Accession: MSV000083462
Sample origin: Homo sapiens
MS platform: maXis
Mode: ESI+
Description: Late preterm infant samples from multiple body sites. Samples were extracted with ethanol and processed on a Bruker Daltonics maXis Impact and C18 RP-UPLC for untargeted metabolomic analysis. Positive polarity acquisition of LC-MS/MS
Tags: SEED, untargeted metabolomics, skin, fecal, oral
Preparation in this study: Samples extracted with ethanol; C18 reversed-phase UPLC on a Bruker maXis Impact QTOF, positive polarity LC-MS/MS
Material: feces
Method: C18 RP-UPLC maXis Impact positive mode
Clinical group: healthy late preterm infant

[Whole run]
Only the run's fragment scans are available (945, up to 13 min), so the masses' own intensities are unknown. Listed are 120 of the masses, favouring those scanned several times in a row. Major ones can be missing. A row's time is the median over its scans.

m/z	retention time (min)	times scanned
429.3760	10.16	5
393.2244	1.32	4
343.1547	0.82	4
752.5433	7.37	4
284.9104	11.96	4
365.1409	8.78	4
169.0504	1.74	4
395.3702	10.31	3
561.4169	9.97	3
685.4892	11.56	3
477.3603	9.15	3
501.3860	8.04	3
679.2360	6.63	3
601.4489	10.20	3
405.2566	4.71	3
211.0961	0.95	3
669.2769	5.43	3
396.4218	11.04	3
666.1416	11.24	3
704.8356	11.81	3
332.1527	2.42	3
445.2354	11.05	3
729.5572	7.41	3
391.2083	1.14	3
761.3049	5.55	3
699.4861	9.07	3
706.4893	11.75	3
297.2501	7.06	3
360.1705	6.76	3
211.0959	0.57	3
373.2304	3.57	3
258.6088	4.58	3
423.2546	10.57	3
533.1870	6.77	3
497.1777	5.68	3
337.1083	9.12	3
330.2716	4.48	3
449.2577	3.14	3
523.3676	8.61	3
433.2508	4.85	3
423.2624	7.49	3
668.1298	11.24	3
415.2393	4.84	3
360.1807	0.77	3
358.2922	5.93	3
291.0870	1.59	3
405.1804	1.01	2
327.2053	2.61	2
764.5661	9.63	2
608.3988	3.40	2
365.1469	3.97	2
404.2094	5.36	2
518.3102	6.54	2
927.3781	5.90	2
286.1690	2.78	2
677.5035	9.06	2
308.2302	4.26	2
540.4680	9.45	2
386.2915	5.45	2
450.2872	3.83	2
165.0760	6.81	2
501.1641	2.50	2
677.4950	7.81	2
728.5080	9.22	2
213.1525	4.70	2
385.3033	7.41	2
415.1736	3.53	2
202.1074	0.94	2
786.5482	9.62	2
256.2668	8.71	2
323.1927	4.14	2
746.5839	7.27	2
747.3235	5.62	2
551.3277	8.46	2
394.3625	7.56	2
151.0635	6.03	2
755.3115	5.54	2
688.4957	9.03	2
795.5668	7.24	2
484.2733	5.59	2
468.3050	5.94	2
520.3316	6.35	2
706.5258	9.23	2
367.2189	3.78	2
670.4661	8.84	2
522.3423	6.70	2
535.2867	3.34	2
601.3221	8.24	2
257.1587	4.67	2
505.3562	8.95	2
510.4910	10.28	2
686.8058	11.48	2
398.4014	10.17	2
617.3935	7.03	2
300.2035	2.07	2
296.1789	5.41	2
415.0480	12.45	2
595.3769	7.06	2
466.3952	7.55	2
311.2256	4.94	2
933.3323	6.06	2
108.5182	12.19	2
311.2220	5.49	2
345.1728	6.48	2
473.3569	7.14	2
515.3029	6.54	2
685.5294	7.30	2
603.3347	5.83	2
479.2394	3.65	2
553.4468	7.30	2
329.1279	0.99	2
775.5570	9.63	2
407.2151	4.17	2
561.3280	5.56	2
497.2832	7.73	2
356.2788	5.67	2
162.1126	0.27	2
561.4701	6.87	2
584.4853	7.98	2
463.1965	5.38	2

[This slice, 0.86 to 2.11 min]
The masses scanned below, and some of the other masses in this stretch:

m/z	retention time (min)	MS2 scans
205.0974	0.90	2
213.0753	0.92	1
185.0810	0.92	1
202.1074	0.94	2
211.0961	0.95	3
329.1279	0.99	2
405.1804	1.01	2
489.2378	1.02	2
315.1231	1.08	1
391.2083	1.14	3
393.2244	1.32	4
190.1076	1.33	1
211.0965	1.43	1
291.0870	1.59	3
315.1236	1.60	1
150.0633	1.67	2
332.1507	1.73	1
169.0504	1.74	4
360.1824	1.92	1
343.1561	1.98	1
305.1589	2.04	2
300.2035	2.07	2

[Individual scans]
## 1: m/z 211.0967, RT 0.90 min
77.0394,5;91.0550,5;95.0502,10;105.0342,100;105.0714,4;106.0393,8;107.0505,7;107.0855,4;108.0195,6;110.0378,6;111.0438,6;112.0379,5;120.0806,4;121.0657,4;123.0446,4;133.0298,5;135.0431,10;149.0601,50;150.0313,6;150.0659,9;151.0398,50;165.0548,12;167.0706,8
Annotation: Neutral losses: C2H6O to 165.0548. [M+H]+ of C11H14O4; a weak lead is 2-(2-Hydroxyethoxy)ethyl benzoate, O=C(OCCOCCO)c1ccccc1 or something close to it. Class: Benzene and substituted derivatives.
Structure candidates for C11H14O4 [M+H]+, most likely first:
- 2-(2-Hydroxyethoxy)ethyl benzoate, O=C(OCCOCCO)c1ccccc1: 0.38
- not listed: 0.62

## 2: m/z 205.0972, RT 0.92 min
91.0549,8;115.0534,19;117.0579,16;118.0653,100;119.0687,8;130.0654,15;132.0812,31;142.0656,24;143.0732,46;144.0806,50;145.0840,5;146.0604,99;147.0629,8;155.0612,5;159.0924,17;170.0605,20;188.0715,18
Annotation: Neutral losses: NH3 to 188.0715, H2O + NH3 to 170.0605, CH2O2 to 159.0924, C2H5NO2 to 130.0654. [M+H]+ of C11H12N2O2, probably Tryptophan, NC(Cc1c[nH]c2ccccc12)C(=O)O. Class: Indoles and derivatives.
Structure candidates for C11H12N2O2 [M+H]+, most likely first:
- Tryptophan, NC(Cc1c[nH]c2ccccc12)C(=O)O: 0.72
- not listed: 0.28

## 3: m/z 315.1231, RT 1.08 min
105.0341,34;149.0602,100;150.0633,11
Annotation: Assigned ions: 149.0602 C9H9O2+, 105.0341 C7H5O+. Likely Diethylene glycol dibenzoate, O=C(OCCOCCOC(=O)c1ccccc1)c1ccccc1 or a close isomer (C18H18O5, [M+H]+).
Structure candidates for C18H18O5 [M+H]+, most likely first:
- Diethylene glycol dibenzoate, O=C(OCCOCCOC(=O)c1ccccc1)c1ccccc1: 0.48
- not listed: 0.52

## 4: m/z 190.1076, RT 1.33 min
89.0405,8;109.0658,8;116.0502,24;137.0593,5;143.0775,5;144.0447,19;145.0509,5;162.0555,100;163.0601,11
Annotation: Tentative composition C8H16NO4+. A better scan would help confirm this. Much of the strong signal is not assigned to this ion.

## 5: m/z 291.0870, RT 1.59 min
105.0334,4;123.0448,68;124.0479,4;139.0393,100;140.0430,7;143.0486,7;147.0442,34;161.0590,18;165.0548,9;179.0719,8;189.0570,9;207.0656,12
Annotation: Fragment formulas: 139.0393 C7H7O3+, 123.0448 C7H7O2+. [M+H]+ of C15H14O6, probably epicatechin, Oc1cc(O)c2c(c1)OC(c1ccc(O)c(O)c1)C(O)C2. Class: Flavonoids.
Structure candidates for C15H14O6 [M+H]+, most likely first:
- epicatechin, Oc1cc(O)c2c(c1)OC(c1ccc(O)c(O)c1)C(O)C2: 0.82
- not listed: 0.18

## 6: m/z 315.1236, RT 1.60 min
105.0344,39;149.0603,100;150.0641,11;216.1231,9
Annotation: Likely Diethylene glycol dibenzoate, O=C(OCCOCCOC(=O)c1ccccc1)c1ccccc1 or a close isomer (C18H18O5, [M+H]+).
Structure candidates for C18H18O5 [M+H]+, most likely first:
- Diethylene glycol dibenzoate, O=C(OCCOCCOC(=O)c1ccccc1)c1ccccc1: 0.48
- not listed: 0.52

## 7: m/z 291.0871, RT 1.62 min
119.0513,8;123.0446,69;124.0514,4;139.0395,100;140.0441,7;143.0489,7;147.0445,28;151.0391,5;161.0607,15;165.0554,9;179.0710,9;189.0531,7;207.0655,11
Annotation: [M+H]+ of C15H14O6, probably epicatechin, Oc1cc(O)c2c(c1)OC(c1ccc(O)c(O)c1)C(O)C2. Class: Flavonoids.
Structure candidates for C15H14O6 [M+H]+, most likely first:
- epicatechin, Oc1cc(O)c2c(c1)OC(c1ccc(O)c(O)c1)C(O)C2: 0.82
- not listed: 0.18

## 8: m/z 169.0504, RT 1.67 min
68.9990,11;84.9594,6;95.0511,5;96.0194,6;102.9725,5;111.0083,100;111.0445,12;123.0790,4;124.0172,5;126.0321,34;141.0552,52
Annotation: Neutral losses: CO to 141.0552. Tentatively 2,6-Dimethoxyquinone, COC1=CC(=O)C=C(OC)C1=O (C8H8O4, [M+H]+). Class: Organooxygen compounds.
Structure candidates for C8H8O4 [M+H]+, most likely first:
- 2,6-Dimethoxyquinone, COC1=CC(=O)C=C(OC)C1=O: 0.60
- 2,5-Dimethoxy-1,4-benzoquinone, COC1=CC(=O)C(OC)=CC1=O: 0.14
- 4,5-dimethoxycyclohexa-3,5-diene-1,2-dione, COC1=CC(=O)C(=O)C=C1OC: 0.05
- 3,5-dimethoxycyclohexa-3,5-diene-1,2-dione, COC1=CC(=O)C(=O)C(OC)=C1: 0.04
- not listed: 0.17

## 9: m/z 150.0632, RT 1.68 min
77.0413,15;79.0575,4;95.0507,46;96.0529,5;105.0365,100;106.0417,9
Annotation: Composition C9H9O2+; not identified further. The selected precursor is its M+1 isotope peak.

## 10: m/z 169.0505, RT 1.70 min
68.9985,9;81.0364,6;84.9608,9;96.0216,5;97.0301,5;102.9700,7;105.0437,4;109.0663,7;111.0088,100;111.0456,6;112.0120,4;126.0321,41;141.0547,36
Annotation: Neutral losses: CO to 141.0547. Tentatively 2,6-Dimethoxyquinone, COC1=CC(=O)C=C(OC)C1=O (C8H8O4, [M+H]+). Class: Organooxygen compounds.
Structure candidates for C8H8O4 [M+H]+, most likely first:
- 2,6-Dimethoxyquinone, COC1=CC(=O)C=C(OC)C1=O: 0.59
- 2,5-Dimethoxy-1,4-benzoquinone, COC1=CC(=O)C(OC)=CC1=O: 0.14
- 4,5-dimethoxycyclohexa-3,5-diene-1,2-dione, COC1=CC(=O)C(=O)C=C1OC: 0.05
- 3,5-dimethoxycyclohexa-3,5-diene-1,2-dione, COC1=CC(=O)C(=O)C(OC)=C1: 0.04
- not listed: 0.18

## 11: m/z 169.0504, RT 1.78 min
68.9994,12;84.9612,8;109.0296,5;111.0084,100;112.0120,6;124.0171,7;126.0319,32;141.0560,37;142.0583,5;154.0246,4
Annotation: Neutral losses: CO to 141.0560. Tentatively 2,6-Dimethoxyquinone, COC1=CC(=O)C=C(OC)C1=O (C8H8O4, [M+H]+). Class: Organooxygen compounds.
Structure candidates for C8H8O4 [M+H]+, most likely first:
- 2,6-Dimethoxyquinone, COC1=CC(=O)C=C(OC)C1=O: 0.60
- 2,5-Dimethoxy-1,4-benzoquinone, COC1=CC(=O)C(OC)=CC1=O: 0.14
- 4,5-dimethoxycyclohexa-3,5-diene-1,2-dione, COC1=CC(=O)C(=O)C=C1OC: 0.05
- 3,5-dimethoxycyclohexa-3,5-diene-1,2-dione, COC1=CC(=O)C(=O)C(OC)=C1: 0.04
- not listed: 0.17

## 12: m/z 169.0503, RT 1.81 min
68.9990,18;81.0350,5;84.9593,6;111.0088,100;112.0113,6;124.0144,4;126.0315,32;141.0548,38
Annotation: Neutral losses: CO to 141.0548. Tentatively 2,6-Dimethoxyquinone, COC1=CC(=O)C=C(OC)C1=O (C8H8O4, [M+H]+). Class: Organooxygen compounds.
Structure candidates for C8H8O4 [M+H]+, most likely first:
- 2,6-Dimethoxyquinone, COC1=CC(=O)C=C(OC)C1=O: 0.60
- 2,5-Dimethoxy-1,4-benzoquinone, COC1=CC(=O)C(OC)=CC1=O: 0.14
- 4,5-dimethoxycyclohexa-3,5-diene-1,2-dione, COC1=CC(=O)C(=O)C=C1OC: 0.05
- 3,5-dimethoxycyclohexa-3,5-diene-1,2-dione, COC1=CC(=O)C(=O)C(OC)=C1: 0.04
- not listed: 0.17

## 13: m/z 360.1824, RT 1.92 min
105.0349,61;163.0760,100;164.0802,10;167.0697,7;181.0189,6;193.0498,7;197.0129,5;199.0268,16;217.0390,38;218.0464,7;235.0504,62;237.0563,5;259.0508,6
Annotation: Tentative composition C20H26NO5+. A better scan would help confirm this.

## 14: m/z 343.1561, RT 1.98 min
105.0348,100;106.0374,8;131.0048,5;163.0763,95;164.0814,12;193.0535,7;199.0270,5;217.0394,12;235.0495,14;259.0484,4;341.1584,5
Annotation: Tentatively Di(propylene glycol) dibenzoate, CC(COCC(C)OC(=O)c1ccccc1)OC(=O)c1ccccc1 (C20H22O5, [M+H]+). Class: Benzene and substituted derivatives.
Structure candidates for C20H22O5 [M+H]+, most likely first:
- Di(propylene glycol) dibenzoate, CC(COCC(C)OC(=O)c1ccccc1)OC(=O)c1ccccc1: 0.59
- 2-(2-benzoyloxypropoxy)propyl benzoate, CC(COC(=O)c1ccccc1)OCC(C)OC(=O)c1ccccc1: 0.11
- 3-(3-benzoyloxypropoxy)propyl benzoate, O=C(OCCCOCCCOC(=O)c1ccccc1)c1ccccc1: 0.10
- 2-(1-benzoyloxypropan-2-yloxy)propyl benzoate, CC(COC(=O)c1ccccc1)OC(C)COC(=O)c1ccccc1: 0.09
- not listed: 0.11

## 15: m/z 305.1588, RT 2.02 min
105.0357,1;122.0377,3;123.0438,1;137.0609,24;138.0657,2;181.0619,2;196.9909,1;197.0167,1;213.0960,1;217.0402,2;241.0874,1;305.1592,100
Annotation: [M+Na]+ of C12H26O7, probably Hexaethylene glycol, OCCOCCOCCOCCOCCOCCO. Another ion of the same compound would help confirm this.

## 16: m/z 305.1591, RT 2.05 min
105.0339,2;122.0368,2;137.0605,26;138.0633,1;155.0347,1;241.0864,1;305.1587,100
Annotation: [M+Na]+ of C12H26O7, probably Hexaethylene glycol, OCCOCCOCCOCCOCCOCCO. Another ion of the same compound would help confirm this.

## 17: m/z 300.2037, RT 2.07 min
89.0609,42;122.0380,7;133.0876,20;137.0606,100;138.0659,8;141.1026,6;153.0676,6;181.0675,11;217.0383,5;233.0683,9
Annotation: Comes out with scan 15, and the two masses fit one molecule, C12H26O7, as [M+Na]+ there and [M+NH4]+ here. [M+NH4]+ of C12H26O7, probably Hexaethylene glycol, OCCOCCOCCOCCOCCOCCO. A better scan would help confirm this.
Structure candidates for C12H26O7 [M+NH4]+, most likely first:
- Hexaethylene glycol, OCCOCCOCCOCCOCCOCCO: 0.75
- not listed: 0.25

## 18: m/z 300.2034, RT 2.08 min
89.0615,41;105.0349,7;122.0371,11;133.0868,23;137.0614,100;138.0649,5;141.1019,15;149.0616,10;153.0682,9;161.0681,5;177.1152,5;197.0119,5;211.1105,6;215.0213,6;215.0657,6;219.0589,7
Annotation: Elutes with scan 15, and together they fit one molecule, C12H26O7, as [M+Na]+ there and [M+NH4]+ here. [M+NH4]+ of C12H26O7, probably Hexaethylene glycol, OCCOCCOCCOCCOCCOCCO. A better scan would help confirm this.
Structure candidates for C12H26O7 [M+NH4]+, most likely first:
- Hexaethylene glycol, OCCOCCOCCOCCOCCOCCO: 0.77
- not listed: 0.23

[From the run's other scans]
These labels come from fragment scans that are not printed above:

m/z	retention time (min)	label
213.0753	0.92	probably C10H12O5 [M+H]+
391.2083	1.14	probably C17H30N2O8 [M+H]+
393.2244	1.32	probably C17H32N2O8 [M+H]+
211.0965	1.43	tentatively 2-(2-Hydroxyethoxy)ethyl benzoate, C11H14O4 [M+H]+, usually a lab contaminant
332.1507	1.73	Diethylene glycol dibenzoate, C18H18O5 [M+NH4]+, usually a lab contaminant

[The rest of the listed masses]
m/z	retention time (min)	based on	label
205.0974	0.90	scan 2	likely Tryptophan, C11H12N2O2 [M+H]+
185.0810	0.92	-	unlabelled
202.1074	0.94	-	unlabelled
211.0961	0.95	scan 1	tentatively 2-(2-Hydroxyethoxy)ethyl benzoate or an isomer, C11H14O4 [M+H]+, usually a lab contaminant
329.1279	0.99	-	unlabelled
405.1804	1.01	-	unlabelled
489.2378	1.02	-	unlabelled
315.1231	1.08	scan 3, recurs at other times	likely Diethylene glycol dibenzoate or an isomer, C18H18O5 [M+H]+, usually a lab contaminant (perhaps background, or a peak's tail)
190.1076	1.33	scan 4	tentatively C8H16NO4+ (the spectrum may be mixed)
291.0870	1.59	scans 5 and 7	likely epicatechin, C15H14O6 [M+H]+
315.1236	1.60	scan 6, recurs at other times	likely Diethylene glycol dibenzoate or an isomer, C18H18O5 [M+H]+, usually a lab contaminant (perhaps background, or a peak's tail)
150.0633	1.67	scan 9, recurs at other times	perhaps an isotope peak of C9H9O2+ (perhaps background, or a peak's tail)
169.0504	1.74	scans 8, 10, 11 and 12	tentatively 2,6-Dimethoxyquinone, C8H8O4 [M+H]+
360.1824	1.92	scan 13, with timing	probably [M+NH4]+ of the molecule that gives 343.1561 (tentatively Di(propylene glycol) dibenzoate), usually a lab contaminant
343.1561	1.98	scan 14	tentatively Di(propylene glycol) dibenzoate, C20H22O5 [M+H]+, usually a lab contaminant
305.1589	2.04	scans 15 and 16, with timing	probably [M+Na]+ of the molecule that gives 300.2035 (likely Hexaethylene glycol), usually a lab contaminant
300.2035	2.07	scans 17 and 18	likely Hexaethylene glycol, C12H26O7 [M+NH4]+, usually a lab contaminant

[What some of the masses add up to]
- At 1.98 min, 2 masses probably come from one molecule, tentatively Di(propylene glycol) dibenzoate (C20H22O5), usually a lab contaminant: 343.1561 [M+H]+ and 360.1824 [M+NH4]+.
- At 2.07 min, 2 masses probably come from one molecule, likely Hexaethylene glycol (C12H26O7), usually a lab contaminant: 300.2035 [M+NH4]+ and 305.1589 [M+Na]+.